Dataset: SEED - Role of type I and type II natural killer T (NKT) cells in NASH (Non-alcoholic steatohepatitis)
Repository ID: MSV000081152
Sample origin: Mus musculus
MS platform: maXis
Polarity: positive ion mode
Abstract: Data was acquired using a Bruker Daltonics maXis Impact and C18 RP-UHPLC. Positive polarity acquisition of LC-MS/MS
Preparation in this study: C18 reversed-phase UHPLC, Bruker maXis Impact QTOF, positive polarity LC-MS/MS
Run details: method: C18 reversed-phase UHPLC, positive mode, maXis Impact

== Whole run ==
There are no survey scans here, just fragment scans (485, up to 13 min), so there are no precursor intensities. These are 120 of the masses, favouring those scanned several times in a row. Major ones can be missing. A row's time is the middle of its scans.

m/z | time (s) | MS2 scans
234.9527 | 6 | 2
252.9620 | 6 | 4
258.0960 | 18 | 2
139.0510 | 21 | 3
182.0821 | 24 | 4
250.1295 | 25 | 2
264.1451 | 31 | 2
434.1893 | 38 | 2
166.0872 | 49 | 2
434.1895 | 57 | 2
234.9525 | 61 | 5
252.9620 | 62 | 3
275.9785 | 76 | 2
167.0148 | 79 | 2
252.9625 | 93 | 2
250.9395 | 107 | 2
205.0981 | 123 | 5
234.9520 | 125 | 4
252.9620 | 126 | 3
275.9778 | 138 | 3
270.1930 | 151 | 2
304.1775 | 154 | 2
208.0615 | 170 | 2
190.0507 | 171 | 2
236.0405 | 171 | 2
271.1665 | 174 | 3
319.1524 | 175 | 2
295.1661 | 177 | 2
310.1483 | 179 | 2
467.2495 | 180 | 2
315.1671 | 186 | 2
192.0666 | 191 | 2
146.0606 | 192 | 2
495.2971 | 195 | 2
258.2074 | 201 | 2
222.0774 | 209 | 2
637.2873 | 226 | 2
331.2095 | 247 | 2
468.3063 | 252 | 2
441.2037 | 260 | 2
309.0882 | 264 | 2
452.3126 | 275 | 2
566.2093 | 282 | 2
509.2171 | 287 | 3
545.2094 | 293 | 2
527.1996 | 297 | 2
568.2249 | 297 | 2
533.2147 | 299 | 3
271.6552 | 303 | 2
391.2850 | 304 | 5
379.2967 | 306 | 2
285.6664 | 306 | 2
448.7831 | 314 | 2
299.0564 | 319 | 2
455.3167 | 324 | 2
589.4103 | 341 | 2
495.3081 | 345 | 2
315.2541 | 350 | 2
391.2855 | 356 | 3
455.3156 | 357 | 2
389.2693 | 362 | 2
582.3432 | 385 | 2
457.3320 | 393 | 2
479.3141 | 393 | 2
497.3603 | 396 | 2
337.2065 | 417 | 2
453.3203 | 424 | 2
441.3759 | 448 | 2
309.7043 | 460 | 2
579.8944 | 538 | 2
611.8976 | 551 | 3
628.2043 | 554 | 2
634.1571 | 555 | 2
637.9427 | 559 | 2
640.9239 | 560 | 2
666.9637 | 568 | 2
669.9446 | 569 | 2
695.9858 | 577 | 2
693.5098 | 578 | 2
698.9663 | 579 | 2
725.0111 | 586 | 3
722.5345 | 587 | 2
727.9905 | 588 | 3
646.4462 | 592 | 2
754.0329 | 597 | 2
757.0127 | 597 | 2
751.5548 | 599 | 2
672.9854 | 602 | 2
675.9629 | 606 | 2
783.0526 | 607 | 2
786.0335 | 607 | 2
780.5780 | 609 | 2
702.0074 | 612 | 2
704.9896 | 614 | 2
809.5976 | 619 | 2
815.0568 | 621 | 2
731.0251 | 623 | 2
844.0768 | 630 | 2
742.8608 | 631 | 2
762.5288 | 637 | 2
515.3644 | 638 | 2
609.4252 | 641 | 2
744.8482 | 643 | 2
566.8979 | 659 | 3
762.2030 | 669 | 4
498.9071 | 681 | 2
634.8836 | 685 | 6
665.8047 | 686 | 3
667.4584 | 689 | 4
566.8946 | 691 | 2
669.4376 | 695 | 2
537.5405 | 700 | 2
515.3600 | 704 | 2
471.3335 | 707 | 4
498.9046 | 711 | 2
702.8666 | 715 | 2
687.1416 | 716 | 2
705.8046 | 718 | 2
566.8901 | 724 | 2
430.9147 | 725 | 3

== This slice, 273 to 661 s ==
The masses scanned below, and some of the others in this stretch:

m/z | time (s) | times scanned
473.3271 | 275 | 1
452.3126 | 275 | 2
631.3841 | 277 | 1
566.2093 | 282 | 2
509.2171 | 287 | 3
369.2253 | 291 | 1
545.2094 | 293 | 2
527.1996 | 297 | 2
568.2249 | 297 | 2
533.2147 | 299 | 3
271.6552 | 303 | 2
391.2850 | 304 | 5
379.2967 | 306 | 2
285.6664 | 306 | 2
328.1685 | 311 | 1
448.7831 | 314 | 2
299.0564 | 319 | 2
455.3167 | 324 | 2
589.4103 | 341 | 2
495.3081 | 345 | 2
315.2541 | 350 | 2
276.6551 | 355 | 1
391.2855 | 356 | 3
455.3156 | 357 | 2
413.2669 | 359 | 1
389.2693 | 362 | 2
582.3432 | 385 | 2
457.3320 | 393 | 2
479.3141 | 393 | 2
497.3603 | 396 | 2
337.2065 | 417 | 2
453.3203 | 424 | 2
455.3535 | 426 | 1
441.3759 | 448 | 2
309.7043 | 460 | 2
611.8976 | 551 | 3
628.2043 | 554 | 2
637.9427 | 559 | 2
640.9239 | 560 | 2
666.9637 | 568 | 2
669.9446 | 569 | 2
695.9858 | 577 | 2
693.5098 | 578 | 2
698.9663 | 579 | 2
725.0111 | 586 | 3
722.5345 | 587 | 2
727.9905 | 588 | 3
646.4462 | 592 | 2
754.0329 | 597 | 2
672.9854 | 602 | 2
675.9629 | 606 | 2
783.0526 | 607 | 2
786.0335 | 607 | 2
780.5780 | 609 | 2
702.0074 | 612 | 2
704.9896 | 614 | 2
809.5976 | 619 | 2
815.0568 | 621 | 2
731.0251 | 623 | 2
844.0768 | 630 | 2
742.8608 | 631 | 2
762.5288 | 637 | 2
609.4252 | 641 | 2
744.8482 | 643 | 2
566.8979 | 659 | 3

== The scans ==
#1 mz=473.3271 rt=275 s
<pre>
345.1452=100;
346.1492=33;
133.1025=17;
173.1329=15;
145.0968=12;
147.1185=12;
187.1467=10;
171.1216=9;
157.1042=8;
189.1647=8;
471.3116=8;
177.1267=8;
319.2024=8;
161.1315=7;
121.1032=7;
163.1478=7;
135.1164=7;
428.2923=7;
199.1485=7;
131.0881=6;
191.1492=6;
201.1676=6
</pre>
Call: Ion formula probably C29H45O5+. Some main peaks are unassigned, so the spectrum may be mixed.

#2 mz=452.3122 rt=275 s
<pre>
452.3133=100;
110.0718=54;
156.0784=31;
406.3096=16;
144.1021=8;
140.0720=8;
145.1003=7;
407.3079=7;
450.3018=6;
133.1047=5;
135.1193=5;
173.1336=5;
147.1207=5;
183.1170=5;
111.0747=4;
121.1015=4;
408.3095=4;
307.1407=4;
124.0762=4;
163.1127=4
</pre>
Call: Ion C24H42N3O5+, likely [M+H]+ of C24H41N3O5; structure open. Class: Carboxylic acids and derivatives.
Chance of each structure for C24H41N3O5 [M+H]+: O=C(O)CCCCCCCCCCCCCCCCC(=O)NC(Cc1cnc[nH]1)C(=O)O (in silico): 12%; O=C(CCCCCCCC1OC1CCCCCCCCO)NC(Cc1cnc[nH]1)C(=O)O (in silico): 4%; something else: 84%
Peaks: 452.3133 precursor; 406.3096 C23H40N3O3+ loss of CH2O2; 183.1170 C14H15+; 173.1336 C13H17+; 163.1127 C11H15O+; 156.0784 C6H10N3O2+; 144.1021 C7H14NO2+; 140.0720 C7H10NO2+; 124.0762 C7H10NO+; 121.1015 C9H13+; 110.0718 C5H8N3+

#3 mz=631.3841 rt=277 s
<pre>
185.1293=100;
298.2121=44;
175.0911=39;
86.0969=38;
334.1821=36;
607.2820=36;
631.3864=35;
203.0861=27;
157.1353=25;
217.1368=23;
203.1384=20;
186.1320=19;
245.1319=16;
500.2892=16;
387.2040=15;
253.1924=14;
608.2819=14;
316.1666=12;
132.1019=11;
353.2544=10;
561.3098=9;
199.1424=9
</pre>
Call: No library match. No formula scored well. Fragments with one fitting formula: 157.1353 C8H17N2O+, 86.0969 C5H12N+.

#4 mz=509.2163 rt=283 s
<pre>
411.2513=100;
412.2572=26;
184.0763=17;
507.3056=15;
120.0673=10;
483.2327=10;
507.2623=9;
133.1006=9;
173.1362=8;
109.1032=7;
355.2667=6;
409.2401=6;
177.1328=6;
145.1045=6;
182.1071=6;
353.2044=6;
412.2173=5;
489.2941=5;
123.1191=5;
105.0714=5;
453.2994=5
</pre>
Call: Ion C24H38NaO8S+, likely [M+Na]+ of C24H38O8S; structure open. Class: Steroids and steroid derivatives. This scan alone may not settle the call.
Chance of each structure for C24H38O8S [M+Na]+: CC(CCC(=O)O)C1CCC2C3C(O)CC4CC(OS(=O)(=O)O)CCC4(C)C3CC(=O)C12C (in silico): 12%; CC(CCC(=O)O)C1CCC2C3C(OS(=O)(=O)O)CC4CC(=O)CCC4(C)C3CC(O)C12C: 11%; CC(CCC(=O)O)C1CCC2C3C(=O)CC4CC(O)CCC4(C)C3CC(OS(=O)(=O)O)C12C (in silico): 3%; something else: 74%
Peaks: 411.2513 C24H36NaO4+ loss of H2O4S; 177.1328 C9H21OS+; 173.1362 C10H21S+; 145.1045 C8H17S+; 105.0714 C8H9+

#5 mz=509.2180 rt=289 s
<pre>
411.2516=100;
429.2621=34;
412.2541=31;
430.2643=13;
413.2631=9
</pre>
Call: Ion C24H38NaO8S+, likely [M+Na]+ of C24H38O8S; structure open. Class: Steroids and steroid derivatives.
Chance of each structure for C24H38O8S [M+Na]+: CC(CCC(=O)O)C1CCC2C3C(O)CC4CC(OS(=O)(=O)O)CCC4(C)C3CC(=O)C12C (in silico): 13%; CC(CCC(=O)O)C1CCC2C3C(OS(=O)(=O)O)CC4CC(=O)CCC4(C)C3CC(O)C12C: 13%; CC(CCC(=O)O)C1CCC2C3C(=O)CC4CC(O)CCC4(C)C3CC(OS(=O)(=O)O)C12C (in silico): 3%; something else: 71%
Peaks: 429.2621 C24H38NaO5+ loss of SO3; 411.2516 C24H36NaO4+ loss of H2O4S

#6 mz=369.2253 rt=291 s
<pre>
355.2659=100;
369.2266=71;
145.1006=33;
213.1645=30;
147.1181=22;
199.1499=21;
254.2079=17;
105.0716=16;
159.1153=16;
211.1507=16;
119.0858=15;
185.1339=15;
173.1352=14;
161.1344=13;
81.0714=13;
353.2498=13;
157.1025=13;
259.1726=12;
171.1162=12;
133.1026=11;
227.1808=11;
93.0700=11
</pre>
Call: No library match. No formula scored well. Fragments with one fitting formula: 161.1344 C12H17+, 157.1025 C12H13+, 147.1181 C11H15+, 133.1026 C10H13+, 119.0858 C9H11+, 105.0716 C8H9+, 93.0700 C7H9+, 81.0714 C6H9+.

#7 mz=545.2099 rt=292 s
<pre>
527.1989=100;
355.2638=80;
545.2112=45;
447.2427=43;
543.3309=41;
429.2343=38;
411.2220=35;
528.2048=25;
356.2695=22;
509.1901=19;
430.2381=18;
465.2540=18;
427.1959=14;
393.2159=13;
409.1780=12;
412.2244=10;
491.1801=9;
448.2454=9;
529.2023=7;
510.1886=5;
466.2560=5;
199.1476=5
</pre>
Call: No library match. No formula scored well. Neutral losses: H2O to 527.1989, 2 H2O to 509.1901, SO3 to 465.2540.

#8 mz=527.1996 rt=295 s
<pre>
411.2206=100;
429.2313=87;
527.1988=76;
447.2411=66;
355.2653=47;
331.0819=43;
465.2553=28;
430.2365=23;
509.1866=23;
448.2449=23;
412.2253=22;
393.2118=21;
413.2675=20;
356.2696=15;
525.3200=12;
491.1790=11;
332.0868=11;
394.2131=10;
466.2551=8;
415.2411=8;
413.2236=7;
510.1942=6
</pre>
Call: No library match. No formula scored well. Neutral losses: H2O to 509.1866, 2 H2O to 491.1790, SO3 to 447.2411.

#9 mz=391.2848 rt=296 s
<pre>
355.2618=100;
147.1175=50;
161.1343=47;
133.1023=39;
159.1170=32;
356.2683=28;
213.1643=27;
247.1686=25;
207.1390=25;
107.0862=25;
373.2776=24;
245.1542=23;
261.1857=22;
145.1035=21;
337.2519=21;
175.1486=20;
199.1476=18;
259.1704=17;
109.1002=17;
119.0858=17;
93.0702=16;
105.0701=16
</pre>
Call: Ion C24H39O4+, likely [M+H]+ of C24H38O4; structure open. Class: Steroids and steroid derivatives.
Chance of each structure: CC(CCC(=O)O)C1CCC2C3CC(=O)C4CC(O)CCC4(C)C3CCC12C as [M+H]+: 16%; 3beta,7beta-Dihydroxychol-5-en-24-oic Acid, CC(CCC(=O)O)C1CCC2C3C(O)C=C4CC(O)CCC4(C)C3CCC12C as [M+H]+: 6%; Muricholic acid, CC(CCC(=O)O)C1CCC2C3C(O)C(O)C4CC(O)CCC4(C)C3CCC12C as [M+H-H2O]+: 4%; 12alpha-hydroxy-3-oxo-5beta-cholan-24-oate, CC(CCC(=O)O)C1CCC2C3CCC4CC(=O)CCC4(C)C3CC(O)C12C as [M+H]+: 4%; something else: 70%
Peaks: 373.2776 C24H37O3+ loss of H2O; 337.2519 C24H33O+ loss of 3 H2O; 261.1857 C17H25O2+; 259.1704 C17H23O2+; 247.1686 C16H23O2+; 245.1542 C16H21O2+; 213.1643 C16H21+; 207.1390 C13H19O2+; 199.1476 C15H19+; 175.1486 C13H19+; 161.1343 C12H17+; 159.1170 C12H15+; 147.1175 C11H15+; 133.1023 C10H13+; 119.0858 C9H11+; 107.0862 C8H11+; 105.0701 C8H9+; 93.0702 C7H9+

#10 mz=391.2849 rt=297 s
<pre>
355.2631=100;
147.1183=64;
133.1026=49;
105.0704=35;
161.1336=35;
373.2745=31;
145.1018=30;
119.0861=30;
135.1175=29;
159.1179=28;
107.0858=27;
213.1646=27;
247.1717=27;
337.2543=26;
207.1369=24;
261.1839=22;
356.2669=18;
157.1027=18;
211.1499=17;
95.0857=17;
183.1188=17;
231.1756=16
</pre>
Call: Ion formula C24H39O4+; adduct and structure open. Class: Steroids and steroid derivatives. This scan alone may not settle the call.
Peaks: 373.2745 C24H37O3+ loss of H2O; 355.2631 C24H35O2+ loss of 2 H2O; 337.2543 C24H33O+ loss of 3 H2O; 247.1717 C16H23O2+; 231.1756 C16H23O+; 213.1646 C16H21+; 211.1499 C16H19+; 183.1188 C14H15+; 161.1336 C12H17+; 159.1179 C12H15+; 157.1027 C12H13+; 147.1183 C11H15+; 145.1018 C11H13+; 135.1175 C10H15+; 133.1026 C10H13+; 119.0861 C9H11+; 107.0858 C8H11+; 105.0704 C8H9+; 95.0857 C7H11+

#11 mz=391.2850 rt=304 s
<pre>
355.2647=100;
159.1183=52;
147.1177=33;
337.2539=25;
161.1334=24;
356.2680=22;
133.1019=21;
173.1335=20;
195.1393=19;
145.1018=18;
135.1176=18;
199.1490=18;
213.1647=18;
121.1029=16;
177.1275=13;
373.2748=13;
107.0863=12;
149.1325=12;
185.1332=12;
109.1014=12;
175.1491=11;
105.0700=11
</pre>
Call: Ion C24H39O4+, likely [M+H]+ of C24H38O4; structure open. Class: Steroids and steroid derivatives.
Chance of each structure: CC(CCC(=O)O)C1CCC2C3CC(=O)C4CC(O)CCC4(C)C3CCC12C as [M+H]+: 16%; 3beta,7beta-Dihydroxychol-5-en-24-oic Acid, CC(CCC(=O)O)C1CCC2C3C(O)C=C4CC(O)CCC4(C)C3CCC12C as [M+H]+: 6%; Muricholic acid, CC(CCC(=O)O)C1CCC2C3C(O)C(O)C4CC(O)CCC4(C)C3CCC12C as [M+H-H2O]+: 4%; 12alpha-hydroxy-3-oxo-5beta-cholan-24-oate, CC(CCC(=O)O)C1CCC2C3CCC4CC(=O)CCC4(C)C3CC(O)C12C as [M+H]+: 4%; something else: 70%
Peaks: 373.2748 C24H37O3+ loss of H2O; 355.2647 C24H35O2+ loss of 2 H2O; 337.2539 C24H33O+ loss of 3 H2O; 213.1647 C16H21+; 199.1490 C15H19+; 195.1393 C12H19O2+; 185.1332 C14H17+; 177.1275 C12H17O+; 175.1491 C13H19+; 173.1335 C13H17+; 161.1334 C12H17+; 159.1183 C12H15+; 149.1325 C11H17+; 147.1177 C11H15+; 145.1018 C11H13+; 135.1176 C10H15+; 133.1019 C10H13+; 121.1029 C9H13+; 109.1014 C8H13+; 107.0863 C8H11+; 105.0700 C8H9+

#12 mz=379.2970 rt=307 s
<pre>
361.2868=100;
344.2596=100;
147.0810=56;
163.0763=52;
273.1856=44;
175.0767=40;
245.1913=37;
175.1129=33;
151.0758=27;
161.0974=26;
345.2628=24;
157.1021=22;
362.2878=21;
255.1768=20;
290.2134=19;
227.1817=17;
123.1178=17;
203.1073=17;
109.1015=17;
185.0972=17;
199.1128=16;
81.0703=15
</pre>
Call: Ion formula probably C22H39N2O3+.
Peaks: 361.2868 C22H37N2O2+ loss of H2O; 344.2596 C22H34NO2+ loss of H2O + NH3; 290.2134 C18H28NO2+ loss of C4H11NO; 245.1913 C17H25O+; 203.1073 C13H15O2+; 199.1128 C14H15O+; 185.0972 C13H13O+; 175.1129 C12H15O+; 175.0767 C11H11O2+; 163.0763 C10H11O2+; 161.0974 C11H13O+; 157.1021 C12H13+; 151.0758 C9H11O2+; 147.0810 C10H11O+; 123.1178 C9H15+; 109.1015 C8H13+; 81.0703 C6H9+

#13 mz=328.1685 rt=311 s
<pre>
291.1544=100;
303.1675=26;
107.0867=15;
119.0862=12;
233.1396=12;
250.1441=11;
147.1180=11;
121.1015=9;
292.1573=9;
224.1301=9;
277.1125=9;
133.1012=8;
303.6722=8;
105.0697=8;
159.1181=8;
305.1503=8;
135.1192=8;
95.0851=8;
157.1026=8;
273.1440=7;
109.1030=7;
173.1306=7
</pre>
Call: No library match. No formula scored well. Fragments with one fitting formula: 159.1181 C12H15+, 157.1026 C12H13+, 147.1180 C11H15+, 121.1015 C9H13+, 119.0862 C9H11+, 109.1030 C8H13+, 107.0867 C8H11+.

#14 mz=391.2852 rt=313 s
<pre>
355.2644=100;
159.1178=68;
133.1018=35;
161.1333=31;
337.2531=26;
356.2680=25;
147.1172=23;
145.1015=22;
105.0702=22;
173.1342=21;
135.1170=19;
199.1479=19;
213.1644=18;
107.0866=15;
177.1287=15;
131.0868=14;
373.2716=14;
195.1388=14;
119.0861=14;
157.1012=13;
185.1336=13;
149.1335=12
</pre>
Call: Ion formula C24H39O4+; adduct and structure open. Class: Steroids and steroid derivatives.
Peaks: 355.2644 C24H35O2+ loss of 2 H2O; 337.2531 C24H33O+ loss of 3 H2O; 213.1644 C16H21+; 199.1479 C15H19+; 195.1388 C12H19O2+; 185.1336 C14H17+; 177.1287 C12H17O+; 173.1342 C13H17+; 161.1333 C12H17+; 159.1178 C12H15+; 157.1012 C12H13+; 149.1335 C11H17+; 147.1172 C11H15+; 145.1015 C11H13+; 135.1170 C10H15+; 133.1018 C10H13+; 131.0868 C10H11+; 119.0861 C9H11+; 107.0866 C8H11+; 105.0702 C8H9+

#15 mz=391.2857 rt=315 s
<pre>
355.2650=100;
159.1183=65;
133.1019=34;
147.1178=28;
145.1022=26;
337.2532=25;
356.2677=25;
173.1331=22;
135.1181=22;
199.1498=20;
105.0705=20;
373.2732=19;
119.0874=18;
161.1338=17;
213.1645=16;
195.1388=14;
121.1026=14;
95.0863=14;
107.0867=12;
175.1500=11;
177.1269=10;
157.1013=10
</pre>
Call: Ion formula C24H39O4+; adduct and structure open. Class: Steroids and steroid derivatives.
Peaks: 373.2732 C24H37O3+ loss of H2O; 355.2650 C24H35O2+ loss of 2 H2O; 337.2532 C24H33O+ loss of 3 H2O; 213.1645 C16H21+; 199.1498 C15H19+; 195.1388 C12H19O2+; 177.1269 C12H17O+; 175.1500 C13H19+; 173.1331 C13H17+; 161.1338 C12H17+; 159.1183 C12H15+; 157.1013 C12H13+; 147.1178 C11H15+; 145.1022 C11H13+; 135.1181 C10H15+; 133.1019 C10H13+; 121.1026 C9H13+; 119.0874 C9H11+; 107.0867 C8H11+; 105.0705 C8H9+; 95.0863 C7H11+

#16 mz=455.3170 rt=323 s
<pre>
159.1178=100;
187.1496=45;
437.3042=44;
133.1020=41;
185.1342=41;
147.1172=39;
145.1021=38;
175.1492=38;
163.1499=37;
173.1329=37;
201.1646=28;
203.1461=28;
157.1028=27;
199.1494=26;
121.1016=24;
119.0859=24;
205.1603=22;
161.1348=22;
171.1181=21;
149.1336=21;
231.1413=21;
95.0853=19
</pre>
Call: Ion formula C29H43O4+; adduct and structure open.
Peaks: 437.3042 C29H41O3+ loss of H2O; 205.1603 C14H21O+; 201.1646 C15H21+; 199.1494 C15H19+; 187.1496 C14H19+; 185.1342 C14H17+; 175.1492 C13H19+; 173.1329 C13H17+; 171.1181 C13H15+; 163.1499 C12H19+; 159.1178 C12H15+; 157.1028 C12H13+; 149.1336 C11H17+; 147.1172 C11H15+; 145.1021 C11H13+; 133.1020 C10H13+; 121.1016 C9H13+; 119.0859 C9H11+; 95.0853 C7H11+

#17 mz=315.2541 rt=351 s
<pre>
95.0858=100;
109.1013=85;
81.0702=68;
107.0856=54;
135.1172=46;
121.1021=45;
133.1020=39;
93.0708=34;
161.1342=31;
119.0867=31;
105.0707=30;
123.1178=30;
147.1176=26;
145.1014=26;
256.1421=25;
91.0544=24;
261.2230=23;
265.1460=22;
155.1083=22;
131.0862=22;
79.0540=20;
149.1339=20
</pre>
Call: Ion C18H35O4+, likely [M+H]+ of C18H34O4; structure open.
Chance of each structure for C18H34O4 [M+H]+: 18-hydroxy-(9,10)-epoxy-octadecanoate, O=C(O)CCCCCCCC1OC1CCCCCCCCO: 11%; something else: 89%
Peaks: 261.2230 C18H29O+ loss of 3 H2O; 161.1342 C12H17+; 155.1083 C9H15O2+; 149.1339 C11H17+; 147.1176 C11H15+; 145.1014 C11H13+; 135.1172 C10H15+; 133.1020 C10H13+; 131.0862 C10H11+; 123.1178 C9H15+; 121.1021 C9H13+; 119.0867 C9H11+; 109.1013 C8H13+; 107.0856 C8H11+; 105.0707 C8H9+; 95.0858 C7H11+; 93.0708 C7H9+; 91.0544 C7H7+; 81.0702 C6H9+; 79.0540 C6H7+

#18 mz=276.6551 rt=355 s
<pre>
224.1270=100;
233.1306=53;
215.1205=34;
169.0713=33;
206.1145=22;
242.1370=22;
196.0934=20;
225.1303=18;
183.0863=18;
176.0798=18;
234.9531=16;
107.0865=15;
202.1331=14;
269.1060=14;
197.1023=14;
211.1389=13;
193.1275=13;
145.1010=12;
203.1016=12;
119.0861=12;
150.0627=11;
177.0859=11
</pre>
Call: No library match. No formula scored well.

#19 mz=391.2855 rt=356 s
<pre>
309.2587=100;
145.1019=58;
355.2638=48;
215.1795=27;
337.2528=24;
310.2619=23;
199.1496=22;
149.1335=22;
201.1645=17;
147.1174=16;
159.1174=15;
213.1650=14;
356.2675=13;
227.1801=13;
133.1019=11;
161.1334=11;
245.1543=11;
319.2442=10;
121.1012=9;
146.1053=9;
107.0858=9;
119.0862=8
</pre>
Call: C24H38O4, seen as [M+H]+. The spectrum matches 12-Ketolithocholic acid, CC(CCC(=O)O)C1CCC2C3CCC4CC(O)CCC4(C)C3CC(=O)C12C (MSI level 2). Class: Lipids and lipid-like molecules > Steroids and steroid derivatives.
Peaks: 355.2638 C24H35O2+ loss of 2 H2O; 337.2528 C24H33O+ loss of 3 H2O; 319.2442 C24H31+; 309.2587 C23H33+; 245.1543 C16H21O2+; 227.1801 C17H23+; 215.1795 C16H23+; 213.1650 C16H21+; 201.1645 C15H21+; 199.1496 C15H19+; 161.1334 C12H17+; 159.1174 C12H15+; 149.1335 C11H17+; 147.1174 C11H15+; 145.1019 C11H13+; 133.1019 C10H13+; 121.1012 C9H13+; 119.0862 C9H11+; 107.0858 C8H11+

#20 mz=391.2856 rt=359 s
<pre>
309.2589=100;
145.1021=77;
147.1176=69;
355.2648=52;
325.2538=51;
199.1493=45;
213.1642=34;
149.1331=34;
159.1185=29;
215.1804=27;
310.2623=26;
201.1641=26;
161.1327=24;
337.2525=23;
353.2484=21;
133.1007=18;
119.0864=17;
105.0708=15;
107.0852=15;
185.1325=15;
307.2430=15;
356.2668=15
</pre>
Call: Formula C24H38O4, ion [M+H]+. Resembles 12-Ketolithocholic acid (CC(CCC(=O)O)C1CCC2C3CCC4CC(O)CCC4(C)C3CC(=O)C12C) but not peak for peak; possibly an isomer. (Lipids and lipid-like molecules > Steroids and steroid derivatives).
Peaks: 355.2648 C24H35O2+ loss of 2 H2O; 337.2525 C24H33O+ loss of 3 H2O; 309.2589 C23H33+; 215.1804 C16H23+; 213.1642 C16H21+; 201.1641 C15H21+; 199.1493 C15H19+; 185.1325 C14H17+; 161.1327 C12H17+; 159.1185 C12H15+; 149.1331 C11H17+; 147.1176 C11H15+; 145.1021 C11H13+; 133.1007 C10H13+; 119.0864 C9H11+; 107.0852 C8H11+; 105.0708 C8H9+

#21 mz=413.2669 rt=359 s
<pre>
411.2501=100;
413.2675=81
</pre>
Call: Elutes with scan 19, and together they fit one molecule, C24H38O4, as [M+H]+ there and [M+Na]+ here. So this ion is probably C24H38NaO4+.

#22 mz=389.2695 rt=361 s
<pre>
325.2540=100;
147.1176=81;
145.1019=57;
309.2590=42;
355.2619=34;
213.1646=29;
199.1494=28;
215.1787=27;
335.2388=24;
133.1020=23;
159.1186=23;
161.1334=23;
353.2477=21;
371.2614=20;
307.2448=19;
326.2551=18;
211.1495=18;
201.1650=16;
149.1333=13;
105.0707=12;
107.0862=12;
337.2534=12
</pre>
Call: Ion formula C24H37O4+; adduct and structure open. Class: Steroids and steroid derivatives.
Peaks: 371.2614 C24H35O3+ loss of H2O; 353.2477 C24H33O2+ loss of 2 H2O; 335.2388 C24H31O+ loss of 3 H2O; 325.2540 C23H33O+ loss of CH2O2 + H2O; 309.2590 C23H33+ loss of CH4O4; 307.2448 C23H31+; 213.1646 C16H21+; 211.1495 C16H19+; 201.1650 C15H21+; 199.1494 C15H19+; 161.1334 C12H17+; 159.1186 C12H15+; 149.1333 C11H17+; 147.1176 C11H15+; 145.1019 C11H13+; 133.1020 C10H13+; 107.0862 C8H11+; 105.0707 C8H9+

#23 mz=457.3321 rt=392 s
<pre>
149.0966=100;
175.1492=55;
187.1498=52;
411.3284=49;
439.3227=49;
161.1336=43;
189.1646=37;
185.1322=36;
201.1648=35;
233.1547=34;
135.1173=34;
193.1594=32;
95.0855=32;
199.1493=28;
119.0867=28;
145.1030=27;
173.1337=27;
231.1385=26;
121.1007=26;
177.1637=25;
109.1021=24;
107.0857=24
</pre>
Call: Level 3: related to the [M+H]+ ion of Betulonic acid, C=C(C)C1CCC2(C(=O)O)CCC3(C)C(CCC4C5(C)CCC(=O)C(C)(C)C5CCC43C)C12, with +O -CH2 (+1.9793 Da). That gives C29H44O4 ([M+H]+). Treat the relationship as a lead only.
Peaks: 439.3227 C29H43O3+ loss of H2O; 411.3284 C28H43O2+ loss of CH2O2; 233.1547 C15H21O2+; 201.1648 C15H21+; 199.1493 C15H19+; 193.1594 C13H21O+; 189.1646 C14H21+; 187.1498 C14H19+; 185.1322 C14H17+; 177.1637 C13H21+; 175.1492 C13H19+; 173.1337 C13H17+; 161.1336 C12H17+; 149.0966 C10H13O+; 145.1030 C11H13+; 135.1173 C10H15+; 121.1007 C9H13+; 119.0867 C9H11+; 109.1021 C8H13+; 107.0857 C8H11+; 95.0855 C7H11+

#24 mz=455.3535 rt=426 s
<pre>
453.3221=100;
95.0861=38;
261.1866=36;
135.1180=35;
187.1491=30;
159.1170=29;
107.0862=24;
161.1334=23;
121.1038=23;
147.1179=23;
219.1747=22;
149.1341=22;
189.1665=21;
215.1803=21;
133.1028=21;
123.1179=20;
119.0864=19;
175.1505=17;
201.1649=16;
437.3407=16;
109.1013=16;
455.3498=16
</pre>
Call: Ion formula C30H47O3+; adduct and structure open. Class: Prenol lipids.
Peaks: 455.3498 precursor; 437.3407 C30H45O2+ loss of H2O; 261.1866 C17H25O2+; 219.1747 C15H23O+; 215.1803 C16H23+; 201.1649 C15H21+; 187.1491 C14H19+; 161.1334 C12H17+; 159.1170 C12H15+; 149.1341 C11H17+; 147.1179 C11H15+; 135.1180 C10H15+; 133.1028 C10H13+; 123.1179 C9H15+; 119.0864 C9H11+; 109.1013 C8H13+; 107.0862 C8H11+; 95.0861 C7H11+

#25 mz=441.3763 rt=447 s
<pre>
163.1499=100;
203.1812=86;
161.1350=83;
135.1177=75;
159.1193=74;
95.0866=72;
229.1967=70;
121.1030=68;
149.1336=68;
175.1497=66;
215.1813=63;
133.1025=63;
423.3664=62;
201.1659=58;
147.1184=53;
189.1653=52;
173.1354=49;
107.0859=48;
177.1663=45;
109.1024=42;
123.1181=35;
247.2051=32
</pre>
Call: [M+H]+, C30H48O2, CC12CCC3(C)C=CC(C)(C)CC3C1=CCC1C3(C)CCC(O)C(C)(CO)C3CCC12C, Soyaspongenol C [level 2]. (Lipids and lipid-like molecules / Prenol lipids).
Peaks: 423.3664 C30H47O+ loss of H2O; 247.2051 C17H27O+; 229.1967 C17H25+; 215.1813 C16H23+; 203.1812 C15H23+; 201.1659 C15H21+; 189.1653 C14H21+; 175.1497 C13H19+; 163.1499 C12H19+; 149.1336 C11H17+; 147.1184 C11H15+; 135.1177 C10H15+; 133.1025 C10H13+; 123.1181 C9H15+; 121.1030 C9H13+; 109.1024 C8H13+; 107.0859 C8H11+; 95.0866 C7H11+

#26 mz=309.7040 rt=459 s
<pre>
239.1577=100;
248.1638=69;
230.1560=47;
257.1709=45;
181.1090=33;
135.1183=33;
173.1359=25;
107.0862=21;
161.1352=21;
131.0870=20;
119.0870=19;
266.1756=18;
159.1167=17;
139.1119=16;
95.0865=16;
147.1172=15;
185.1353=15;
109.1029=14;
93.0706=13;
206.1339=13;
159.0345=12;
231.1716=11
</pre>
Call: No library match. No formula scored well. Fragments with one fitting formula: 109.1029 C8H13+, 107.0862 C8H11+, 95.0865 C7H11+, 93.0706 C7H9+.

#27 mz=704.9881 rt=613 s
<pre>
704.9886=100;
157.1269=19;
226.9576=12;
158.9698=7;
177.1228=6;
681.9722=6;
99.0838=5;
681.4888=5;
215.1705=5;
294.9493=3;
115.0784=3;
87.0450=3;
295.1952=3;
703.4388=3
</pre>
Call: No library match. Formula candidates: C18H21BrF3N2O19+ 1.00. The first would be C18H20BrF3N2O19 as [M+H]+. If C18H21BrF3N2O19+: assigned product ions: 177.1228 C7H17N2O3+, 87.0450 C4H7O2+.

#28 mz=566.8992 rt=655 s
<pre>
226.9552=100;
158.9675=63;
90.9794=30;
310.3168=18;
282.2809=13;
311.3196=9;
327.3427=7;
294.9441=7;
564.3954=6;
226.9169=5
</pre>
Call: Likely inorganic or metal-containing ion.

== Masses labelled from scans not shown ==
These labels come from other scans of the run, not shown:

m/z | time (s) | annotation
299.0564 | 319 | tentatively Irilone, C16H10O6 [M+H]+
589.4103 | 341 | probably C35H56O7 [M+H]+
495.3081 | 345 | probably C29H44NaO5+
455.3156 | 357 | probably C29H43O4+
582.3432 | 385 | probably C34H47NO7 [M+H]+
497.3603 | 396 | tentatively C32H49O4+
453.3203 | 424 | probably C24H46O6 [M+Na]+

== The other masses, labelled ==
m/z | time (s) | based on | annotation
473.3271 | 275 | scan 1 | tentatively C29H45O5+ (the spectrum may be mixed)
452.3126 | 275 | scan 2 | probably C24H41N3O5 [M+H]+
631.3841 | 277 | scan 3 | not assigned
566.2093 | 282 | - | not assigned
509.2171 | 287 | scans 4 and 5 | probably C24H38O8S [M+Na]+
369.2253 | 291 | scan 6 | not assigned
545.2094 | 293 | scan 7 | not assigned
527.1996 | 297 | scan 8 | not assigned
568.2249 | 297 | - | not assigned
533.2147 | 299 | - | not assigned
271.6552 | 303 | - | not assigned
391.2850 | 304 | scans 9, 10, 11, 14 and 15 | probably C24H38O4 [M+H]+
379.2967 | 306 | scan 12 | tentatively C22H39N2O3+
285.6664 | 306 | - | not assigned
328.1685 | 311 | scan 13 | not assigned
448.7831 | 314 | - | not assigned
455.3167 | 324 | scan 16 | C29H43O4+
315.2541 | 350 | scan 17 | probably C18H34O4 [M+H]+
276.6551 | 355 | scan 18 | not assigned
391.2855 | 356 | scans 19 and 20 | putatively 12-Ketolithocholic acid, C24H38O4 [M+H]+
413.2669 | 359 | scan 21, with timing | probably [M+Na]+ of the molecule that gives 391.2855 (putatively 12-Ketolithocholic acid)
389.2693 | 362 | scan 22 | C24H37O4+
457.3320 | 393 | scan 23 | probably C29H44O4 [M+H]+
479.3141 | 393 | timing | probably [M+Na]+ of the molecule that gives 457.3320 (C29H44O4)
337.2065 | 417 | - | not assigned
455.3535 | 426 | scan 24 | C30H47O3+
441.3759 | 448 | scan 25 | putatively Soyaspongenol C, C30H48O2 [M+H]+
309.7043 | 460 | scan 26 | not assigned
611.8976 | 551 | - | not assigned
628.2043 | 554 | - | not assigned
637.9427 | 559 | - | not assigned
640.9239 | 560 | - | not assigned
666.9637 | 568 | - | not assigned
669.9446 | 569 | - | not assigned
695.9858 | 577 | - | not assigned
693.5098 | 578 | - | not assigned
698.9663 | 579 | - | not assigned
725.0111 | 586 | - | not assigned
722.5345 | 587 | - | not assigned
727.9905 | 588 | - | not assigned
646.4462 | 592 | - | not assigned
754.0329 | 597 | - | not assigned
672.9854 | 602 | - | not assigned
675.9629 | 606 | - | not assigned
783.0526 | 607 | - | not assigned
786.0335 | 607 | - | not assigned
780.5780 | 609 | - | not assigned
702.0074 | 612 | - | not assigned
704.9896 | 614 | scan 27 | not assigned
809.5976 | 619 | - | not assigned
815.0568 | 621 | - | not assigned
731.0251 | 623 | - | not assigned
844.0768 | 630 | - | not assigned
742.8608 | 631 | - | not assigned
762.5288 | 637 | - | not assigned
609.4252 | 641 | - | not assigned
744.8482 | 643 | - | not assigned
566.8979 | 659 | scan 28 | probably an inorganic or metal-containing ion

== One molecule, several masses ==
- At 356 s, 2 masses probably come from one molecule, putatively 12-Ketolithocholic acid (C24H38O4): 391.2855 [M+H]+ and 413.2669 [M+Na]+.
- At 393 s, 2 masses probably come from one molecule, C29H44O4: 457.3320 [M+H]+ and 479.3141 [M+Na]+.